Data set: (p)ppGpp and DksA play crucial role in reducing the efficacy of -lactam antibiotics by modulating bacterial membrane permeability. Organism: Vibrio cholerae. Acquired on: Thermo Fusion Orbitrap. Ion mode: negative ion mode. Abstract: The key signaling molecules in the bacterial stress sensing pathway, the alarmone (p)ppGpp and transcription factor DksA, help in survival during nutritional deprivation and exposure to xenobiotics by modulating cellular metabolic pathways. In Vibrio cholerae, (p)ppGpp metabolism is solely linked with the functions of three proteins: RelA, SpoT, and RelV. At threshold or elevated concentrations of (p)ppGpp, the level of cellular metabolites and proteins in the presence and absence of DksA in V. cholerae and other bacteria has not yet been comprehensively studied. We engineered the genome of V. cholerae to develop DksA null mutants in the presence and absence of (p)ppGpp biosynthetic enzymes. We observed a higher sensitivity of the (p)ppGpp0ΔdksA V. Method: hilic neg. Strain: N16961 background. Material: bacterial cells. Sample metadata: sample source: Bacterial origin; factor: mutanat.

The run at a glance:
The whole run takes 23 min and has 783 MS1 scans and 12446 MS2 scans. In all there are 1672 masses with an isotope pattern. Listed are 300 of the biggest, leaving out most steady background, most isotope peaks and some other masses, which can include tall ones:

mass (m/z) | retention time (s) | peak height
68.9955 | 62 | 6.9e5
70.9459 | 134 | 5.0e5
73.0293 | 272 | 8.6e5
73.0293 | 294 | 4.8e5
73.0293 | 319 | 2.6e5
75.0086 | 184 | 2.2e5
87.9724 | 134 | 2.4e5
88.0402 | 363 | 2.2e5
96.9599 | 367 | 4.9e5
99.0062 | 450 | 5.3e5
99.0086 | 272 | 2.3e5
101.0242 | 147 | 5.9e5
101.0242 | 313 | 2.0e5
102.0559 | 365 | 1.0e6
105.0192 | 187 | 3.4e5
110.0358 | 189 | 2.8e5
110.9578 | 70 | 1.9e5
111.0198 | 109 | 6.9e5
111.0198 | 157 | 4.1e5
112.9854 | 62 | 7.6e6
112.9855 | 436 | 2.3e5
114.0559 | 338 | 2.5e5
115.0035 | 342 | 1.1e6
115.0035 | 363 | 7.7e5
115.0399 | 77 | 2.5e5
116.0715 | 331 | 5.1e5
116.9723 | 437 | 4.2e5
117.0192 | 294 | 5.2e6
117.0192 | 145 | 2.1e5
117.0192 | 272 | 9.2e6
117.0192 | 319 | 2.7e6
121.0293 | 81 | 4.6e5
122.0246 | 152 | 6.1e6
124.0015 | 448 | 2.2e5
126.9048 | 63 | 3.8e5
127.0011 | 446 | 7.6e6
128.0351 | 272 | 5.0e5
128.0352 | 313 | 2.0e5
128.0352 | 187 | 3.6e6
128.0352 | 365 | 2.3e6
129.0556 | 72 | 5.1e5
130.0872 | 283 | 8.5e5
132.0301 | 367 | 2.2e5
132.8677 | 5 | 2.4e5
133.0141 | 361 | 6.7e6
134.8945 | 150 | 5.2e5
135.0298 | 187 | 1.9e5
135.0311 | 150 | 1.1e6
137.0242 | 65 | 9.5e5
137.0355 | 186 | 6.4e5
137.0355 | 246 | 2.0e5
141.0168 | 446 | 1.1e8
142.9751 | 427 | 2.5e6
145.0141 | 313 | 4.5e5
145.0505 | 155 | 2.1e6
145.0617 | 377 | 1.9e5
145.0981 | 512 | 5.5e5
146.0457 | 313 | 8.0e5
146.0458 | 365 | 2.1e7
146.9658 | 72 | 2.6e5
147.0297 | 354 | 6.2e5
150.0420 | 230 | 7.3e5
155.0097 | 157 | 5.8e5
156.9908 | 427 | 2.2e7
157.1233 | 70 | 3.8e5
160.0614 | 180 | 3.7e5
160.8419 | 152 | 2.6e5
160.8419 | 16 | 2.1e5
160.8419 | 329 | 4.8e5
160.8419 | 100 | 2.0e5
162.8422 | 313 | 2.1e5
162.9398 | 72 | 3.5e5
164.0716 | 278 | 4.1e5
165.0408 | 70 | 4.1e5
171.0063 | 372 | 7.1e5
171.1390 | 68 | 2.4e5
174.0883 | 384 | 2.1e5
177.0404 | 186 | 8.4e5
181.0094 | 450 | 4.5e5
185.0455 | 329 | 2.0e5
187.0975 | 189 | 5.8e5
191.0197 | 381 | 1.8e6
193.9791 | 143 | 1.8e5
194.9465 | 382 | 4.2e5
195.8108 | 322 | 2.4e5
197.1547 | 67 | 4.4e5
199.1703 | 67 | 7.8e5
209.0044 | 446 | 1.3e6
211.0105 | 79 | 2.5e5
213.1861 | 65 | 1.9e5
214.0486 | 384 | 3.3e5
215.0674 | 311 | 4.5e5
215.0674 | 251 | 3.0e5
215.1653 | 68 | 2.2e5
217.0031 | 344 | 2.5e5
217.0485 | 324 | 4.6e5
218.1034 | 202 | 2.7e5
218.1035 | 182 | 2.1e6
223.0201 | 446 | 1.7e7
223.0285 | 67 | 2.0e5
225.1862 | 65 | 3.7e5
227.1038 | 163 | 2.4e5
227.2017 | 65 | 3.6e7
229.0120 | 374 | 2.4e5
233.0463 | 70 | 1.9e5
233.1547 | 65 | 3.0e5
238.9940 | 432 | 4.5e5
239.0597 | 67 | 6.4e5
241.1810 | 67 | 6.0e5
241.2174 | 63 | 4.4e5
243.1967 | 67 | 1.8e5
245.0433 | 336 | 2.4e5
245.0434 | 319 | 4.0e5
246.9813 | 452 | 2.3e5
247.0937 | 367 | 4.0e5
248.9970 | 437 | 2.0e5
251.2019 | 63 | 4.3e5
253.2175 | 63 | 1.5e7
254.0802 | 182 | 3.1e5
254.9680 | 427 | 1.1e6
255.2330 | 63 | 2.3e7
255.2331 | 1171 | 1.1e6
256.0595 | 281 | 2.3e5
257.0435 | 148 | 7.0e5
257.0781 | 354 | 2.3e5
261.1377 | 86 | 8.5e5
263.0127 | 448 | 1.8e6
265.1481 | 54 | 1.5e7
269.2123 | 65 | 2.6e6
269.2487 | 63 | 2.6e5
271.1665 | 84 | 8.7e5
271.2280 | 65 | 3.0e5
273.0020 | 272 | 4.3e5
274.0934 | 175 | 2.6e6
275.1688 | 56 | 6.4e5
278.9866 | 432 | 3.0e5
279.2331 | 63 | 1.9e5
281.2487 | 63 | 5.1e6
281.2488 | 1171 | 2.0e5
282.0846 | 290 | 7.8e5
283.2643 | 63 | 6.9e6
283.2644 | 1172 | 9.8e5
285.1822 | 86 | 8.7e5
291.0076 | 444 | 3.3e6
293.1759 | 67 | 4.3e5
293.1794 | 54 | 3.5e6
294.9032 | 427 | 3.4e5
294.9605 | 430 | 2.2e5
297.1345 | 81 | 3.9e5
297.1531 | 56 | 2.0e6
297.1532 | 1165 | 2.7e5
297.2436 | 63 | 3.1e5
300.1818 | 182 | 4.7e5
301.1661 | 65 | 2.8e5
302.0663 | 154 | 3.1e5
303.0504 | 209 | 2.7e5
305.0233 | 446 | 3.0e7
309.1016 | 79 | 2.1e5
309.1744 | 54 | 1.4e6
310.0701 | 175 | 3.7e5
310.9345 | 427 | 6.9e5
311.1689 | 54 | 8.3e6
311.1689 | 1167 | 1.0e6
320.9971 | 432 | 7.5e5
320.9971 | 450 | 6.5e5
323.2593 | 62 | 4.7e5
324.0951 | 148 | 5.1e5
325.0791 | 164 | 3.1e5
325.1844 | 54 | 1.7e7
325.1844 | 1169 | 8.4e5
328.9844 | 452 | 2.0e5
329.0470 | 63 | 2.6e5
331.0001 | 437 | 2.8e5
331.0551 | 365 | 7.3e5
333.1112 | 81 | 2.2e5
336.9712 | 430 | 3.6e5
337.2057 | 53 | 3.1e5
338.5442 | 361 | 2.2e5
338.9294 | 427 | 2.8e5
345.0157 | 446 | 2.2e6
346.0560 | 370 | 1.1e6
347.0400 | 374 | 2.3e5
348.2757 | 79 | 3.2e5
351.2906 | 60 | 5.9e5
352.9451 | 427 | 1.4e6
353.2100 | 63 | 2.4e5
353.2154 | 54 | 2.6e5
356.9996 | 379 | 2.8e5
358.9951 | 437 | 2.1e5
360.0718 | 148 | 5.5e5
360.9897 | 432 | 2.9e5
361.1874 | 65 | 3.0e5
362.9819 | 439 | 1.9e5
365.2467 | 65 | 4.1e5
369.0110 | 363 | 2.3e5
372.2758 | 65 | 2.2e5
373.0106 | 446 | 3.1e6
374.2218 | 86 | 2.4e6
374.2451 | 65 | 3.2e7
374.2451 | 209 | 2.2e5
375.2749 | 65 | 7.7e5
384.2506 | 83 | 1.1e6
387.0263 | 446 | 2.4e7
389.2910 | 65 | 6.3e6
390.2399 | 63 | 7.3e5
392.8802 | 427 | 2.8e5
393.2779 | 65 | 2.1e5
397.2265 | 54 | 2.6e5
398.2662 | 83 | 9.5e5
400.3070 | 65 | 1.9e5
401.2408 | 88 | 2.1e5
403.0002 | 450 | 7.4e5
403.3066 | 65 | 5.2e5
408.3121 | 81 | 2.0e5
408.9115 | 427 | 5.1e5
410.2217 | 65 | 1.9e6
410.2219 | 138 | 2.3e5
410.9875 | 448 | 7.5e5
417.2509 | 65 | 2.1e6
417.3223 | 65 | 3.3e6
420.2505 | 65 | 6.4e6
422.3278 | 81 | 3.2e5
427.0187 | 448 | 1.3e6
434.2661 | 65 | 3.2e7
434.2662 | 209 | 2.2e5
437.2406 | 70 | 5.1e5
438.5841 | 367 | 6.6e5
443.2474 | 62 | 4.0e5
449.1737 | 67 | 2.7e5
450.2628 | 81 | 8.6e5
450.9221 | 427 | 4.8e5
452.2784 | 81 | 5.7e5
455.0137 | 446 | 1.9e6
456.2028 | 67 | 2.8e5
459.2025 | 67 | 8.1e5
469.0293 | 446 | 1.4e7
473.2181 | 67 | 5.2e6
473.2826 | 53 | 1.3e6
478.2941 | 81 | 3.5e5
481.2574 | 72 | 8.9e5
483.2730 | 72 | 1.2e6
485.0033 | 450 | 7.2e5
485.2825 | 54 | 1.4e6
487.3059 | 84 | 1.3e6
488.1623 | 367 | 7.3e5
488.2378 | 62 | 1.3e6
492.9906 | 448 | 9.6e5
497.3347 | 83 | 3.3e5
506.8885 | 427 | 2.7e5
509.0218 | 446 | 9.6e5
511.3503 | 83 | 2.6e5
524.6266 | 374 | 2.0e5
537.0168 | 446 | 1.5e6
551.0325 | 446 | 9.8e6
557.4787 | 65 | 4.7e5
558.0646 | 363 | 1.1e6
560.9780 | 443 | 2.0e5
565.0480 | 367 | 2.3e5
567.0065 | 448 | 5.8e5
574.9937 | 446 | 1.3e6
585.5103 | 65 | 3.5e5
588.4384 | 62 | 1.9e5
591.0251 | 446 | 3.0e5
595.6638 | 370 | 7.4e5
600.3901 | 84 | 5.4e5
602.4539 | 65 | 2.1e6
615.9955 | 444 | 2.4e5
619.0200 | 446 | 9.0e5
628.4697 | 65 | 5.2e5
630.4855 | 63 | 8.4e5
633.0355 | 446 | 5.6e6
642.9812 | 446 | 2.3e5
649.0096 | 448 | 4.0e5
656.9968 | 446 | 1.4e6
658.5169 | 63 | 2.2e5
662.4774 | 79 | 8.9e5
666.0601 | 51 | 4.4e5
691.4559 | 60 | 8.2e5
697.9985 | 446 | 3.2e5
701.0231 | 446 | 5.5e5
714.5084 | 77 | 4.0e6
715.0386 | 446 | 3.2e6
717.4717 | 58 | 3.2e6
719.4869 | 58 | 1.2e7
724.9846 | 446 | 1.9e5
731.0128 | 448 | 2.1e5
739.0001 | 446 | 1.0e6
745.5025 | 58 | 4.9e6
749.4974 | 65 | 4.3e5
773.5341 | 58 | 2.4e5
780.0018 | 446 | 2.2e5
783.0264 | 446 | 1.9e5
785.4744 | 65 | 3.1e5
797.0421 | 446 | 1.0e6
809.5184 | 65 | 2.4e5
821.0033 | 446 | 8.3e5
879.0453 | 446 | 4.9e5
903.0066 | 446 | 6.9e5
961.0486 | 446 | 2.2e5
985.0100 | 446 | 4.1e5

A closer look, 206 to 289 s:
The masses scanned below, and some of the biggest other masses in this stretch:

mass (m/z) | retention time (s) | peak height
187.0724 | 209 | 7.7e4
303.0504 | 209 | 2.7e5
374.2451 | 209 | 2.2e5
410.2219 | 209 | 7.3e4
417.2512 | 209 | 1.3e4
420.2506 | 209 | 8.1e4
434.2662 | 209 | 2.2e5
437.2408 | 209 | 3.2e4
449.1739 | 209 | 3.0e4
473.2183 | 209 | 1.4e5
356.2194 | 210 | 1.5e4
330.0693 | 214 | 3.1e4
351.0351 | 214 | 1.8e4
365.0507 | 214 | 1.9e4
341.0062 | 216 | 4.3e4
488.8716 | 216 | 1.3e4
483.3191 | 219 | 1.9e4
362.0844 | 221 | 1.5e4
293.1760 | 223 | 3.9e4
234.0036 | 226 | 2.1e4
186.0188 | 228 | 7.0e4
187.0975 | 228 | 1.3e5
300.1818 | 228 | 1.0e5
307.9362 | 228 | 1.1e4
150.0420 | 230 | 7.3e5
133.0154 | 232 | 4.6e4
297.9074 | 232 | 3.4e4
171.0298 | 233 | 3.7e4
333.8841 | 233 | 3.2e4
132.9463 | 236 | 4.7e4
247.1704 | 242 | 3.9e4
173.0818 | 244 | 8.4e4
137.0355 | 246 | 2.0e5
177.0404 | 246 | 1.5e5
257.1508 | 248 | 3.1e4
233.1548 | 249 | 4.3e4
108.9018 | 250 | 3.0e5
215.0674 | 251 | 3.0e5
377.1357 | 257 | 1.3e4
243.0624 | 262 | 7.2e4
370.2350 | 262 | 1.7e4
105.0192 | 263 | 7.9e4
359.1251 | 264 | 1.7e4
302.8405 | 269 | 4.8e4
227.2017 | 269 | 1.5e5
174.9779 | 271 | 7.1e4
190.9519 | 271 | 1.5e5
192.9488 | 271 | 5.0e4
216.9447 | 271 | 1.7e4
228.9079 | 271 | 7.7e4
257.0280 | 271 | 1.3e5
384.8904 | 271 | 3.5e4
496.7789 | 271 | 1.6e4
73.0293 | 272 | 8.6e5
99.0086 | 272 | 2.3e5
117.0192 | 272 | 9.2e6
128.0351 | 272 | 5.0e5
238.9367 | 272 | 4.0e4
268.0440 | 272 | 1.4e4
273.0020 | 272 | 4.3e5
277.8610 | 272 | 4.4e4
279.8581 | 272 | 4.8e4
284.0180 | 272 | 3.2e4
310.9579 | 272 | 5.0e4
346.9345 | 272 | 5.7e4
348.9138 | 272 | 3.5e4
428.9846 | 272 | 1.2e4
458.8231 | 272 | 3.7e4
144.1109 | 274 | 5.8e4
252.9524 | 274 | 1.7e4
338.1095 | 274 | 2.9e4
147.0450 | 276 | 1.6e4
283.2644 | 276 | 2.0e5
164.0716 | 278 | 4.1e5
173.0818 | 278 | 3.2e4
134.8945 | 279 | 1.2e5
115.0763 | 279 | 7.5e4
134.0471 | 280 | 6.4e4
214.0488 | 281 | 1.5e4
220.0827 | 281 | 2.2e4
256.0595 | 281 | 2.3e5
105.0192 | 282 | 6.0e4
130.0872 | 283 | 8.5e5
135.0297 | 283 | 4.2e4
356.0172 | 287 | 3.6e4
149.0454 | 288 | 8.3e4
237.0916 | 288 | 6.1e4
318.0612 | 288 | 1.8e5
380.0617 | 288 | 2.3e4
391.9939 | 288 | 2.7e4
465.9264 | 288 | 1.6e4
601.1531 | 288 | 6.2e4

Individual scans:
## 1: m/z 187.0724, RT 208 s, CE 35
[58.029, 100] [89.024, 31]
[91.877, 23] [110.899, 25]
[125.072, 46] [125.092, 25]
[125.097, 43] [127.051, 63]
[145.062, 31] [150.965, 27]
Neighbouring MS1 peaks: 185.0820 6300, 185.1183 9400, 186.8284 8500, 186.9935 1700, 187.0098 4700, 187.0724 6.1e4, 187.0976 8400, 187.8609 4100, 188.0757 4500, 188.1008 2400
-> Composition C7H11N2O4-; not identified further. Confidence 1.00. Likely class: Carboxylic acids and derivatives.

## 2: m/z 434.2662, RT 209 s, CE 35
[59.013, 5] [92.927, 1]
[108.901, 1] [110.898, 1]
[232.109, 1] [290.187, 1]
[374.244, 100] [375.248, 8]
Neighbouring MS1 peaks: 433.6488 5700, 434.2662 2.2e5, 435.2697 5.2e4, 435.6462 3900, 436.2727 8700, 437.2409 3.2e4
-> Neutral losses: C2H4O2 to 374.244. Likely formula C21H33N3O3 ([M+CH3COO]-, ion C23H36N3O5-). Confidence 0.78.
Chance of each structure for C21H33N3O3 [M+CH3COO]-:
  CC(C)(C)C(=O)Nc1cc(NC(=O)C(C)(C)C)cc(NC(=O)C(C)(C)C)c1 0.31
  N-[3,5-bis(3-methylbutanoylamino)phenyl]-3-methylbutanamide, CC(C)CC(=O)Nc1cc(NC(=O)CC(C)C)cc(NC(=O)CC(C)C)c1 0.04
  other 0.65

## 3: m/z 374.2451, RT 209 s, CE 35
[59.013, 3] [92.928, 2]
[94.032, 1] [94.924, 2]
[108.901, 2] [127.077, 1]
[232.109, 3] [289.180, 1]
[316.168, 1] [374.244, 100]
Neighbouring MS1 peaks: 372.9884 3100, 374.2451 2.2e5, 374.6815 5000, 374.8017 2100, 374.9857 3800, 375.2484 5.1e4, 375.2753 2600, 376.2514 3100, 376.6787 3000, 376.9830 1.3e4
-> Comes out with scan 2, and the two masses fit one molecule, C21H33N3O3, as [M+CH3COO]- there and [M-H]- here. So this ion is probably C21H32N3O3-.

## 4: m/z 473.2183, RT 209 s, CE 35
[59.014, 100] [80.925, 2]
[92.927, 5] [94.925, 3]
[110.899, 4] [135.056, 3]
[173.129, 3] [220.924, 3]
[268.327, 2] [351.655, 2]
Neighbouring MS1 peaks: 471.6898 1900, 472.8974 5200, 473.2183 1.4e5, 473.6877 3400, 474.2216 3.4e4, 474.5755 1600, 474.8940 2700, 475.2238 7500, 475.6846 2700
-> Candidate ion formulas, none certain: C26H33O8-, score 0.63. Top candidate: [M-H]- of C26H34O8. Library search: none.

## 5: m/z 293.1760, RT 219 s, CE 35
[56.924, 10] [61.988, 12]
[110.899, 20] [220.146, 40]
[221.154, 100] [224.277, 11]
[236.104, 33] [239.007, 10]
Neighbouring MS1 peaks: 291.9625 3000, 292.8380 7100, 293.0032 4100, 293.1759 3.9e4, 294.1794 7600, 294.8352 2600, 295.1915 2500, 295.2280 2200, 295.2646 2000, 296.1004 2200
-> Composition C17H25O4-; not identified further. Confidence 1.00.

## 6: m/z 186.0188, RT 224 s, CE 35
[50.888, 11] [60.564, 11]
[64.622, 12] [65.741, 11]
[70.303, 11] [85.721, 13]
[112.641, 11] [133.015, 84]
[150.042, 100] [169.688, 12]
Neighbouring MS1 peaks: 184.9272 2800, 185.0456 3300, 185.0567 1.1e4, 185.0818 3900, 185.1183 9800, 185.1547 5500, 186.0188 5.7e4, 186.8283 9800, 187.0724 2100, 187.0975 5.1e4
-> Neutral losses: HCl to 150.042. Likely formula C5H6ClN5O ([M-H]-, ion C5H5ClN5O-). Confidence 0.88.

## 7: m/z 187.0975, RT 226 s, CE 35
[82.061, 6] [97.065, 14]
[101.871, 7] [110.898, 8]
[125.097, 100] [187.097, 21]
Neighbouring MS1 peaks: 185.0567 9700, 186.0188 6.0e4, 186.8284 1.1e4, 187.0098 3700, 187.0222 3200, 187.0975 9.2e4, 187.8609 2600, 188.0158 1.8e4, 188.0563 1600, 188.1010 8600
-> Likely formula C9H16O4 ([M-H]-, ion C9H15O4-). Confidence 0.97.
Chance of each structure for C9H16O4 [M-H]-:
  Azelaic acid, O=C(O)CCCCCCCC(=O)O 0.32
  other 0.68

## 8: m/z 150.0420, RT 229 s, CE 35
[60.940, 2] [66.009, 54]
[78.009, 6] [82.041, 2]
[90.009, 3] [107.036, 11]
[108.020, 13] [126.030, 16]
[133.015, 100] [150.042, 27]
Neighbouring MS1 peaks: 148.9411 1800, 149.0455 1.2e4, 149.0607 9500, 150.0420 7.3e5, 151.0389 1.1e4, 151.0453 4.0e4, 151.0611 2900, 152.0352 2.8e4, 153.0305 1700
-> [M-H]-, C5H5N5O, Nc1nc2nc[nH]c2c(=O)[nH]1, guanine [level 2]

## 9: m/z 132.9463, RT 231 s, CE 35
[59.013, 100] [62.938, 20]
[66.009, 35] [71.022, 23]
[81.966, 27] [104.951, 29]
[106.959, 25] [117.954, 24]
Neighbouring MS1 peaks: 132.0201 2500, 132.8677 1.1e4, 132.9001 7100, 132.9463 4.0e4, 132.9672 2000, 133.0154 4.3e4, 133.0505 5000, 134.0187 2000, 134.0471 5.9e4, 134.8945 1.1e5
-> No formula scored well. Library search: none. The spectrum may be mixed.

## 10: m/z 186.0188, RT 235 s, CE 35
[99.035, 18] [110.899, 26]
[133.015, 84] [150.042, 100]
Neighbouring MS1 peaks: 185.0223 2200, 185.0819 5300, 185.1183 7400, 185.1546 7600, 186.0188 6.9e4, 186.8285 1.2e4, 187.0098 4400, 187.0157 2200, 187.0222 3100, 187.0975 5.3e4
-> Elutes with scan 8, and together they fit one molecule, C5H5N5O, as [M-H]- there and [M+Cl]- here. That would make the ion C5H5ClN5O-.
Chance of each structure for C5H5N5O [M+Cl]-:
  guanine, Nc1nc(O)c2[nH]cnc2n1 0.35
  other 0.65

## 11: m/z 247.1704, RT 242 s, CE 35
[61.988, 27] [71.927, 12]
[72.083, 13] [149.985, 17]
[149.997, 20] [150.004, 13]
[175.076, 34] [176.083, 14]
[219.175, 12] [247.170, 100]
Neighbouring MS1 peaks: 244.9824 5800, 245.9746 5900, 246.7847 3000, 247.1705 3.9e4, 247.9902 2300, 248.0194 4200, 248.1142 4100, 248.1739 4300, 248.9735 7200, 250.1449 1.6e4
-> Neutral losses: CO to 219.175. Best ion formula, uncertain: C16H23O2-. This ion alone may not settle the call.

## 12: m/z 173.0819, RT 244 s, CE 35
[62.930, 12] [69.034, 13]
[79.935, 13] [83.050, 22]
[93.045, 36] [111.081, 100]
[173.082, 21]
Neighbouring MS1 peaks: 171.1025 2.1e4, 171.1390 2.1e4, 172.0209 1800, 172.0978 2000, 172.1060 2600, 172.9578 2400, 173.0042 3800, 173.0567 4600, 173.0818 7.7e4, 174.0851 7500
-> Assigned ions: 111.081 C7H11O-, 83.050 C5H7O-. Likely formula C8H14O4 ([M-H]-, ion C8H13O4-). Confidence 0.97.
Chance of each structure for C8H14O4 [M-H]-:
  Suberic acid, O=C(O)CCCCCCC(=O)O 0.29
  other 0.71

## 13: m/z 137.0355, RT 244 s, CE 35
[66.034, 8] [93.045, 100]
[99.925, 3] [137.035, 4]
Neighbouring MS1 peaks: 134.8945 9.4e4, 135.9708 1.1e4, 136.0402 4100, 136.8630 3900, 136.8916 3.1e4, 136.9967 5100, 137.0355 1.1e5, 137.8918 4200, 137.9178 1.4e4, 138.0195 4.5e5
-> Peaks explained: 93.045 C5H5N2-, 66.034 C4H4N-. Likely formula C6H6N2O2 ([M-H]-, ion C6H5N2O2-). Confidence 0.94.
Chance of each structure for C6H6N2O2 [M-H]-:
  2-aminonicotinic acid, Nc1ncccc1C(=O)O 0.25
  Urocanic acid, O=C(O)C=Cc1cnc[nH]1 0.07
  6-aminonicotinic acid, Nc1ccc(C(=O)O)cn1 0.06
  other 0.62

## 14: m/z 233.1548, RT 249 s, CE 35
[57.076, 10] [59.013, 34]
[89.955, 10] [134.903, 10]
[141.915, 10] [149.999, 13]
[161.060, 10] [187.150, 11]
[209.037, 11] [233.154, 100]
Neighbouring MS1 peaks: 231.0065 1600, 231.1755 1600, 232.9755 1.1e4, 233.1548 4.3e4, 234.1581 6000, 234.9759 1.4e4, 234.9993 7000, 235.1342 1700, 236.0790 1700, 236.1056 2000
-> Composition C15H21O2-; not identified further.

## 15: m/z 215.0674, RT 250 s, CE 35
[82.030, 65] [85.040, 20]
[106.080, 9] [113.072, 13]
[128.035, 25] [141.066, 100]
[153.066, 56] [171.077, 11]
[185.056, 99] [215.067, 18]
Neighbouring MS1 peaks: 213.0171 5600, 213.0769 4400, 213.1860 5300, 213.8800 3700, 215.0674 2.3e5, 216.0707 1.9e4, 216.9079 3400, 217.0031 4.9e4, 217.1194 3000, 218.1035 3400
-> Peaks explained: 185.056 C7H9N2O4-, 141.066 C6H9N2O2-. Composition C8H11N2O5-; not identified further. Confidence 1.00. Likely class: Carboxylic acids and derivatives.

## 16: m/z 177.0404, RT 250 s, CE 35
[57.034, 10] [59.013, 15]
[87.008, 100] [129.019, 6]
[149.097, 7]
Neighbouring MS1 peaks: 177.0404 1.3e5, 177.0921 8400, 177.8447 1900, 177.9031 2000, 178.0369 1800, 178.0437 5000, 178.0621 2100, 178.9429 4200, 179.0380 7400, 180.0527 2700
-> Fragment formulas: 129.019 C5H5O4-, 87.008 C3H3O3-, 59.013 C2H3O2-, 57.034 C3H5O-. Likely formula C6H10O6 ([M-H]-, ion C6H9O6-). Confidence 0.76.
Chance of each structure for C6H10O6 [M-H]-:
  Glucosone, O=CC(=O)C(O)C(O)C(O)CO 0.18
  2,3,4-trihydroxy-5-(hydroxymethyl)oxolane-2-carbaldehyde, O=CC1(O)OC(CO)C(O)C1O 0.06
  2,4-dihydroxy-5-(hydroxymethyl)oxolane-2-carboxylic acid, O=C(O)C1(O)CC(O)C(CO)O1 0.05
  [(2R,3S,4R)-3,4,5-trihydroxy-1-oxopentan-2-yl] formate, O=COC(C=O)C(O)C(O)CO 0.05
  2-keto-3-deoxy-d-gluconic acid, O=C(O)C(=O)CC(O)C(O)CO 0.04
  other 0.62

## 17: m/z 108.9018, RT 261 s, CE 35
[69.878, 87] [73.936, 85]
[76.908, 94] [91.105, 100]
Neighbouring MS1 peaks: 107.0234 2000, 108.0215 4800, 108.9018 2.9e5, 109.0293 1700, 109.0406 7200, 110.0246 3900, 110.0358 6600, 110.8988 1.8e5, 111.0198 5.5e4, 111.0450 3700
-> Reads as inorganic or metal-containing ion. Confidence 0.65.

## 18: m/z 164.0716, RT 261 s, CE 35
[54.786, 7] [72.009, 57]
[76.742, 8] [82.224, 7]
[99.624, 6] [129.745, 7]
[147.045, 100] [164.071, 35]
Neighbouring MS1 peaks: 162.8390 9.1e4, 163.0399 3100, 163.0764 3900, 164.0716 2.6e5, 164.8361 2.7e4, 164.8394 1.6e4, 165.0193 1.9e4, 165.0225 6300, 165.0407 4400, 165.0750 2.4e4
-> Neutral losses: NH3 to 147.045. Peaks explained: 147.045 C9H7O2-, 72.009 C2H2NO2-. Best structure, with high confidence: Phenylalanine, NC(Cc1ccccc1)C(=O)O (C9H11NO2, [M-H]-). Confidence 0.97.
Chance of each structure for C9H11NO2 [M-H]-:
  Phenylalanine, NC(Cc1ccccc1)C(=O)O 0.97
  other 0.03

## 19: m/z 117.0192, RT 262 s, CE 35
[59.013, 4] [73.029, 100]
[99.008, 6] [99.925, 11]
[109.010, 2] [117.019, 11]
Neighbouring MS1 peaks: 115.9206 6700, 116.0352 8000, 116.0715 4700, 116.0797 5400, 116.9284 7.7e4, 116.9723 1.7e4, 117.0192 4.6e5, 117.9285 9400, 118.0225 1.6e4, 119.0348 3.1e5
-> Neutral losses: CO2 to 73.029. Likely Succinic acid, O=C(O)CCC(=O)O (C4H6O4, [M-H]-). Confidence 0.74.
Chance of each structure for C4H6O4 [M-H]-:
  Succinic acid, O=C(O)CCC(=O)O 0.74
  other 0.26

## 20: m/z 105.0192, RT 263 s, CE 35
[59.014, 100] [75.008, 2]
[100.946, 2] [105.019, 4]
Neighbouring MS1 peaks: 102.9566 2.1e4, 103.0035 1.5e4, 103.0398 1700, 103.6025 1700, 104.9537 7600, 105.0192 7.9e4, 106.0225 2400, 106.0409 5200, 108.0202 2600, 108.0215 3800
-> Composition C3H5O4-; not identified further. Confidence 0.95.

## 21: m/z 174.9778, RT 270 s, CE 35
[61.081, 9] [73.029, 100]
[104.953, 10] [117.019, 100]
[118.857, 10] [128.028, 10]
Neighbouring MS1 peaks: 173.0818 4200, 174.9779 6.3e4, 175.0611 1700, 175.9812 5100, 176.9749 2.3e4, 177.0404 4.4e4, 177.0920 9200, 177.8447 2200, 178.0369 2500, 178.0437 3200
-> No formula scored well. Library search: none.

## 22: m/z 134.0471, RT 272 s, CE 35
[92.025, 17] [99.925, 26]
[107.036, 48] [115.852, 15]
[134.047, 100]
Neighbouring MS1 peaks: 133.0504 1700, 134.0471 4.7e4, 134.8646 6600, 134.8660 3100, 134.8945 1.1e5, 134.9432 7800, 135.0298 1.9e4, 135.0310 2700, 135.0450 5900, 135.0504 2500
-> Assigned product ions: 107.036 C4H3N4-, 92.025 C4H2N3-. Likely formula C5H5N5 ([M-H]-, ion C5H4N5-). Confidence 0.98.
Chance of each structure for C5H5N5 [M-H]-:
  Adenine, Nc1nc[nH]c2ncnc1-2 0.32
  other 0.68

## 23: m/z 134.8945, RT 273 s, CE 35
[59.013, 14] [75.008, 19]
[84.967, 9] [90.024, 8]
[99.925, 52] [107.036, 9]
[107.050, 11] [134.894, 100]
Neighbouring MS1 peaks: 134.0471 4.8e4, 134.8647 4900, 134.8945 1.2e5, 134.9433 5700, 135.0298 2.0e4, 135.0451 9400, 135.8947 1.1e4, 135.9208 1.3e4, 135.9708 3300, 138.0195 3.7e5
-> No formula scored well. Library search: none.

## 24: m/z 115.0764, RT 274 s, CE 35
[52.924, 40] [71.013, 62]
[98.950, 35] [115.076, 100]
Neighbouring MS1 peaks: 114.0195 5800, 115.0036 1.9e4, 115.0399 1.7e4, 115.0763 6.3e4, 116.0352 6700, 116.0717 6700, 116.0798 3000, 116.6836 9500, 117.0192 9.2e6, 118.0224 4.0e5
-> Likely formula C6H12O2 ([M-H]-, ion C6H11O2-).

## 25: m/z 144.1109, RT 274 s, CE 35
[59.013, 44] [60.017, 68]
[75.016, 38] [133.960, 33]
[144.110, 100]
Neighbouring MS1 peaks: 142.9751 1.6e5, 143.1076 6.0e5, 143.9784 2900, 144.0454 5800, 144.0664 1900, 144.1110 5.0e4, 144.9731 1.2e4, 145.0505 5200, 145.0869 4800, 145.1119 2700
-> Composition C8H15O2-; not identified further. The selected precursor is its M+1 isotope peak.

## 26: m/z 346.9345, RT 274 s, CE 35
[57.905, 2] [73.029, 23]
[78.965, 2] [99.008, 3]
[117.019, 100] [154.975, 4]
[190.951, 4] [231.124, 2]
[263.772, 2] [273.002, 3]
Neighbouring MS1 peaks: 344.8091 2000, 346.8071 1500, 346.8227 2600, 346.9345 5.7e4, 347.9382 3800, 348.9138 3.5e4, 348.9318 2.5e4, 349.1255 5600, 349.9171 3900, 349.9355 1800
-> No formula scored well. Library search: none.

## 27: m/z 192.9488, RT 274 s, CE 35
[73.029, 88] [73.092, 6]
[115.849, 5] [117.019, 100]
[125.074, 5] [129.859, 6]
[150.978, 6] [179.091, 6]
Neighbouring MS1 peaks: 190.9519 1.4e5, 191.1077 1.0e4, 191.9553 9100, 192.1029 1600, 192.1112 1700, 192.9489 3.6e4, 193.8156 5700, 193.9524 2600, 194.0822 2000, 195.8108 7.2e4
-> No formula scored well. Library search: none.

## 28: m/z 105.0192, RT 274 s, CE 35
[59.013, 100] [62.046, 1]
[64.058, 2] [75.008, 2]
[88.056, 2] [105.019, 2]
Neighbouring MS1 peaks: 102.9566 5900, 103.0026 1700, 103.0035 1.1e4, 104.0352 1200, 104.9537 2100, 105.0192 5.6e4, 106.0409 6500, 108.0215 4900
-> Neutral losses: CH2O2 to 59.013. Best ion formula, uncertain: C3H5O4-. Confidence 0.89.

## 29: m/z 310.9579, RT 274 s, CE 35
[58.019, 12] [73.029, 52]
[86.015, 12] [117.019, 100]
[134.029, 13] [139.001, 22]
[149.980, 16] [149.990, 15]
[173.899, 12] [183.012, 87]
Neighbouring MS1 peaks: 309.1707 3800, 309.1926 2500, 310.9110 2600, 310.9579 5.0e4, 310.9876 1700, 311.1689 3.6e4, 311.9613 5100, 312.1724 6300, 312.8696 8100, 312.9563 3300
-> No formula scored well. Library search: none.

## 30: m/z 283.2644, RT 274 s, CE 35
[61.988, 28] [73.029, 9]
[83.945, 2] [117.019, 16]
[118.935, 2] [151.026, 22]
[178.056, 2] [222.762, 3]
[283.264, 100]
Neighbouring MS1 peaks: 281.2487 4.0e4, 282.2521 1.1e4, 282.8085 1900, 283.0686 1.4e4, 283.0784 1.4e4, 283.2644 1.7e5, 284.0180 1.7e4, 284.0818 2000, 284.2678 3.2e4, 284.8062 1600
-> Best ion formula, uncertain: C18H35O2-. A better scan would help confirm this.

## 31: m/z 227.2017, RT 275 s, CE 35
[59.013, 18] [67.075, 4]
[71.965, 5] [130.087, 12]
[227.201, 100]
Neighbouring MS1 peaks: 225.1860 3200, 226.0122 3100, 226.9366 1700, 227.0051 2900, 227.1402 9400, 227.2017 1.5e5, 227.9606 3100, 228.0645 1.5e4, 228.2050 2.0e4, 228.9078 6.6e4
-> Composition C14H27O2-; not identified further.

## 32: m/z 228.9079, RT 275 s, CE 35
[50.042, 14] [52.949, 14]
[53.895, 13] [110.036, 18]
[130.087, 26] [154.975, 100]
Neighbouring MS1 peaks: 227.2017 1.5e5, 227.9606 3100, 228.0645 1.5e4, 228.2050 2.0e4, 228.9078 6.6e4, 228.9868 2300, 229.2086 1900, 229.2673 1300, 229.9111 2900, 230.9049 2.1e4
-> No formula scored well. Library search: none.

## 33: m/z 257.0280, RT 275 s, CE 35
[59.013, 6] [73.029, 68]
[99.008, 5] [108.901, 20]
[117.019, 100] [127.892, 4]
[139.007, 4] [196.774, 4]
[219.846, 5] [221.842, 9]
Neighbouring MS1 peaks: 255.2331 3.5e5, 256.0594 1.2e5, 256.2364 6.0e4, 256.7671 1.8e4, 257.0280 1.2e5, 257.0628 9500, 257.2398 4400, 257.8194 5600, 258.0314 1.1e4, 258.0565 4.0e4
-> This mass peaks at the same time as that of scan 19, and the two masses fit one molecule, C4H6O4, as [M-H]- there and [2M+Na-2H]- here. Going by this scan only: No formula scored well. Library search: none.

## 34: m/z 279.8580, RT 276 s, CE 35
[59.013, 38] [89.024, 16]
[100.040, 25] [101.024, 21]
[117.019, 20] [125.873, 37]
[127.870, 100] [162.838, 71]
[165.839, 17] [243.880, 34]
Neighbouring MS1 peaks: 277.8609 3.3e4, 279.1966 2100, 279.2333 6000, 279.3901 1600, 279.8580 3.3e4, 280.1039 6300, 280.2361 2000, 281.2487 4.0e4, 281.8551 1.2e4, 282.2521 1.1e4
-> Reads as inorganic or metal-containing ion. Confidence 0.80.

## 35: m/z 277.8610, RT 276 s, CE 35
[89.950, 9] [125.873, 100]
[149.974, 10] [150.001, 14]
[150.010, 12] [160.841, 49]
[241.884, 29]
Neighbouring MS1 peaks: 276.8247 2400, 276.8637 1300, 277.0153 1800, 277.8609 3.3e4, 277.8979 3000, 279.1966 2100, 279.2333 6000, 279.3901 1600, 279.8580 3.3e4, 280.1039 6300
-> Reads as inorganic or metal-containing ion. Confidence 0.80.

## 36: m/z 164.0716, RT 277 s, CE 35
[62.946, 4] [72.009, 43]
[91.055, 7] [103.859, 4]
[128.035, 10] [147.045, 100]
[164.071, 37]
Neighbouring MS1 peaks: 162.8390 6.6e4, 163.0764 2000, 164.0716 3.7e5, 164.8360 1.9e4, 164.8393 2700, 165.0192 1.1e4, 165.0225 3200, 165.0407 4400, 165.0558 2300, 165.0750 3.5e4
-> Fragment formulas: 147.045 C9H7O2-, 91.055 C7H7-, 72.009 C2H2NO2-. Best structure, with high confidence: Phenylalanine, NC(Cc1ccccc1)C(=O)O (C9H11NO2, [M-H]-). Confidence 0.96. Likely class: Carboxylic acids and derivatives.
Chance of each structure for C9H11NO2 [M-H]-:
  Phenylalanine, NC(Cc1ccccc1)C(=O)O 0.96
  other 0.04

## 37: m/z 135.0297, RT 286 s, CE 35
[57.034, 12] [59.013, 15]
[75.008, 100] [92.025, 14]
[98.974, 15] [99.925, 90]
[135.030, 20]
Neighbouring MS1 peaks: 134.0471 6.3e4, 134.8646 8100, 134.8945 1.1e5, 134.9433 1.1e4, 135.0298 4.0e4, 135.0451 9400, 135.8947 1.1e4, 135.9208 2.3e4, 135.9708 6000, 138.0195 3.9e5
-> Fragment formulas: 75.008 C2H3O3-, 59.013 C2H3O2-. Composition C4H7O5-; not identified further. Confidence 1.00.

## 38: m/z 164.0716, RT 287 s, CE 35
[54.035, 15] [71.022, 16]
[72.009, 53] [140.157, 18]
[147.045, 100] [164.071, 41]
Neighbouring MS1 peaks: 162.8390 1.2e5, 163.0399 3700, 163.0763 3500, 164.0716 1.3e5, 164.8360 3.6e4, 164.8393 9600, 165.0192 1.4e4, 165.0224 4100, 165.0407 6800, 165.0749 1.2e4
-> Assigned ions: 147.045 C9H7O2-, 72.009 C2H2NO2-, 54.035 C3H4N-. Likely formula C9H11NO2 ([M-H]-, ion C9H10NO2-). Confidence 0.98.
Chance of each structure for C9H11NO2 [M-H]-:
  Phenylalanine, NC(Cc1ccccc1)C(=O)O 0.32
  other 0.68

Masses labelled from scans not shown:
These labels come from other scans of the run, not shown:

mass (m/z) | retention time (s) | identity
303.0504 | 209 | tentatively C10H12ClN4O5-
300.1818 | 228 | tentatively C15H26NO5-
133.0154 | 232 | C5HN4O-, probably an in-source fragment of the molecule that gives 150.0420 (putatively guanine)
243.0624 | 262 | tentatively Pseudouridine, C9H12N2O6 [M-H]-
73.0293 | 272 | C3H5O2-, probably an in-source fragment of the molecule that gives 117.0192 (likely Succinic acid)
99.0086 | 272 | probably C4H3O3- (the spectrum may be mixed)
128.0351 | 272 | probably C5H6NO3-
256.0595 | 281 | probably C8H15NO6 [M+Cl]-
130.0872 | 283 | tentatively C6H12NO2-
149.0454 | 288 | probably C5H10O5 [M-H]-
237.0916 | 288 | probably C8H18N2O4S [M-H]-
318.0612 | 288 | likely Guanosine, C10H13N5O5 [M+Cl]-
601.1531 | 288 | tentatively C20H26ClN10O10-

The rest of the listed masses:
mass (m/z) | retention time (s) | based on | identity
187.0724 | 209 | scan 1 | C7H11N2O4-
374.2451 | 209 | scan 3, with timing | probably [M-H]- of the molecule that gives 434.2662 (C21H33N3O3)
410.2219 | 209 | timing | probably [M+Cl]- of the molecule that gives 434.2662 (C21H33N3O3)
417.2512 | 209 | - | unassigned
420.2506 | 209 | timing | probably [M+HCOO]- of the molecule that gives 434.2662 (C21H33N3O3)
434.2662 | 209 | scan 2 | probably C21H33N3O3 [M+CH3COO]-
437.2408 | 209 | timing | probably [M+NO3]- of the molecule that gives 434.2662 (C21H33N3O3)
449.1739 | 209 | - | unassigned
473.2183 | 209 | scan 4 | unassigned
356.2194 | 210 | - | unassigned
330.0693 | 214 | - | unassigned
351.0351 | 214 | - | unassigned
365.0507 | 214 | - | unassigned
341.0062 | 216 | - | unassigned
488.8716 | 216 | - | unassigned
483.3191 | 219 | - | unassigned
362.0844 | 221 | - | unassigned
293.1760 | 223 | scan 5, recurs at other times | C17H25O4- (perhaps background, or a peak's tail)
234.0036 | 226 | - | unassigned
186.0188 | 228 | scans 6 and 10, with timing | probably [M+Cl]- of the molecule that gives 150.0420 (putatively guanine)
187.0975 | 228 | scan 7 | probably C9H16O4 [M-H]-
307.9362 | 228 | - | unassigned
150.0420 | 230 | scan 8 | putatively guanine, C5H5N5O [M-H]-
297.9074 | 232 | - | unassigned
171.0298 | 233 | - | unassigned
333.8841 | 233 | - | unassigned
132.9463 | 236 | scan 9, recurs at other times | unassigned (perhaps background, or a peak's tail)
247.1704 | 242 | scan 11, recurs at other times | tentatively C16H23O2- (perhaps background, or a peak's tail)
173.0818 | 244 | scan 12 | probably C8H14O4 [M-H]-
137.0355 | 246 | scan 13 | probably C6H6N2O2 [M-H]-
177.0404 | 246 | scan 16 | probably C6H10O6 [M-H]-
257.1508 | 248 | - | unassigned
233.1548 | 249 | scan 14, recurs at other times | probably C15H21O2- (perhaps background, or a peak's tail)
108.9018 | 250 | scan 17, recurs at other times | probably an inorganic or metal-containing ion (perhaps background, or a peak's tail)
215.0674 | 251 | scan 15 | C8H11N2O5-
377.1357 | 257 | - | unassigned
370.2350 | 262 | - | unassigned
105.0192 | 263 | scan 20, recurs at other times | C3H5O4- (perhaps background, or a peak's tail)
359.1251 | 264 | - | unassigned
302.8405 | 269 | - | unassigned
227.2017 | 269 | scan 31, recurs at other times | probably C14H27O2- (perhaps background, or a peak's tail)
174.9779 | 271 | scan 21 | unassigned
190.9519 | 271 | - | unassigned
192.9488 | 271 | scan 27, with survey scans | probably an isotope peak of 190.9519
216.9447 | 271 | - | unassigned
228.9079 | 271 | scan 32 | unassigned
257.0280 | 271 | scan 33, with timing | probably [2M+Na-2H]- of the molecule that gives 117.0192 (likely Succinic acid)
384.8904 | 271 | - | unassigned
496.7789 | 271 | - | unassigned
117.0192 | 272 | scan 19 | likely Succinic acid, C4H6O4 [M-H]-
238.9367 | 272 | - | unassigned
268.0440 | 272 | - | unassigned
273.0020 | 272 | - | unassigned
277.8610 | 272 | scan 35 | probably an inorganic or metal-containing ion
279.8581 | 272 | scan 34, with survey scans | probably an isotope peak of 277.8610
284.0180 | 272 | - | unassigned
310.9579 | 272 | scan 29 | unassigned
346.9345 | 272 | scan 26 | unassigned
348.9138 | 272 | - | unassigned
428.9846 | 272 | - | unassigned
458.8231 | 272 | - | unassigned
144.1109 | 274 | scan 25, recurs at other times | perhaps an isotope peak of C8H15O2- (perhaps background, or a peak's tail)
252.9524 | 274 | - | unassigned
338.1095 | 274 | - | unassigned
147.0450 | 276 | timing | probably an in-source fragment of the molecule that gives 164.0716 (Phenylalanine)
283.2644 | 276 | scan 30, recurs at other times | tentatively C18H35O2- (perhaps background, or a peak's tail)
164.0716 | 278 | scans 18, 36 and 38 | Phenylalanine, C9H11NO2 [M-H]-
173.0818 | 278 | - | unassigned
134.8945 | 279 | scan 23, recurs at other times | unassigned (perhaps background, or a peak's tail)
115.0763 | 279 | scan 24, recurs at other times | probably C6H12O2 [M-H]- (perhaps background, or a peak's tail)
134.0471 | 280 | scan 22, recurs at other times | probably C5H5N5 [M-H]- (perhaps background, or a peak's tail)
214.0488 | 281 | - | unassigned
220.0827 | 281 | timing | probably [M-H]- of the molecule that gives 256.0595 (C8H15NO6)
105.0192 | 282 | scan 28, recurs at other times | tentatively C3H5O4- (perhaps background, or a peak's tail)
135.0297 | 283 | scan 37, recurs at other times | C4H7O5- (perhaps background, or a peak's tail)
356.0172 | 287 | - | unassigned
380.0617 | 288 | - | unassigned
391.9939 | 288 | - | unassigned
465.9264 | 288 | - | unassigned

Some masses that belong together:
- At 209 s, 5 masses probably come from one molecule, C21H33N3O3: 434.2662 [M+CH3COO]-, 374.2451 [M-H]-, 420.2506 [M+HCOO]-, 410.2219 [M+Cl]- and 437.2408 [M+NO3]-.
- At 230 s, 3 masses probably come from one molecule, putatively guanine (C5H5N5O): 150.0420 [M-H]-, 186.0188 [M+Cl]- and 133.0154 fragment.
- At 272 s, 3 masses probably come from one molecule, likely Succinic acid (C4H6O4): 117.0192 [M-H]-, 257.0280 [2M+Na-2H]- and 73.0293 fragment.
- At 278 s, 2 masses probably come from one molecule, Phenylalanine (C9H11NO2): 164.0716 [M-H]- and 147.0450 fragment.
- At 281 s, 2 masses probably come from one molecule, C8H15NO6: 256.0595 [M+Cl]- and 220.0827 [M-H]-.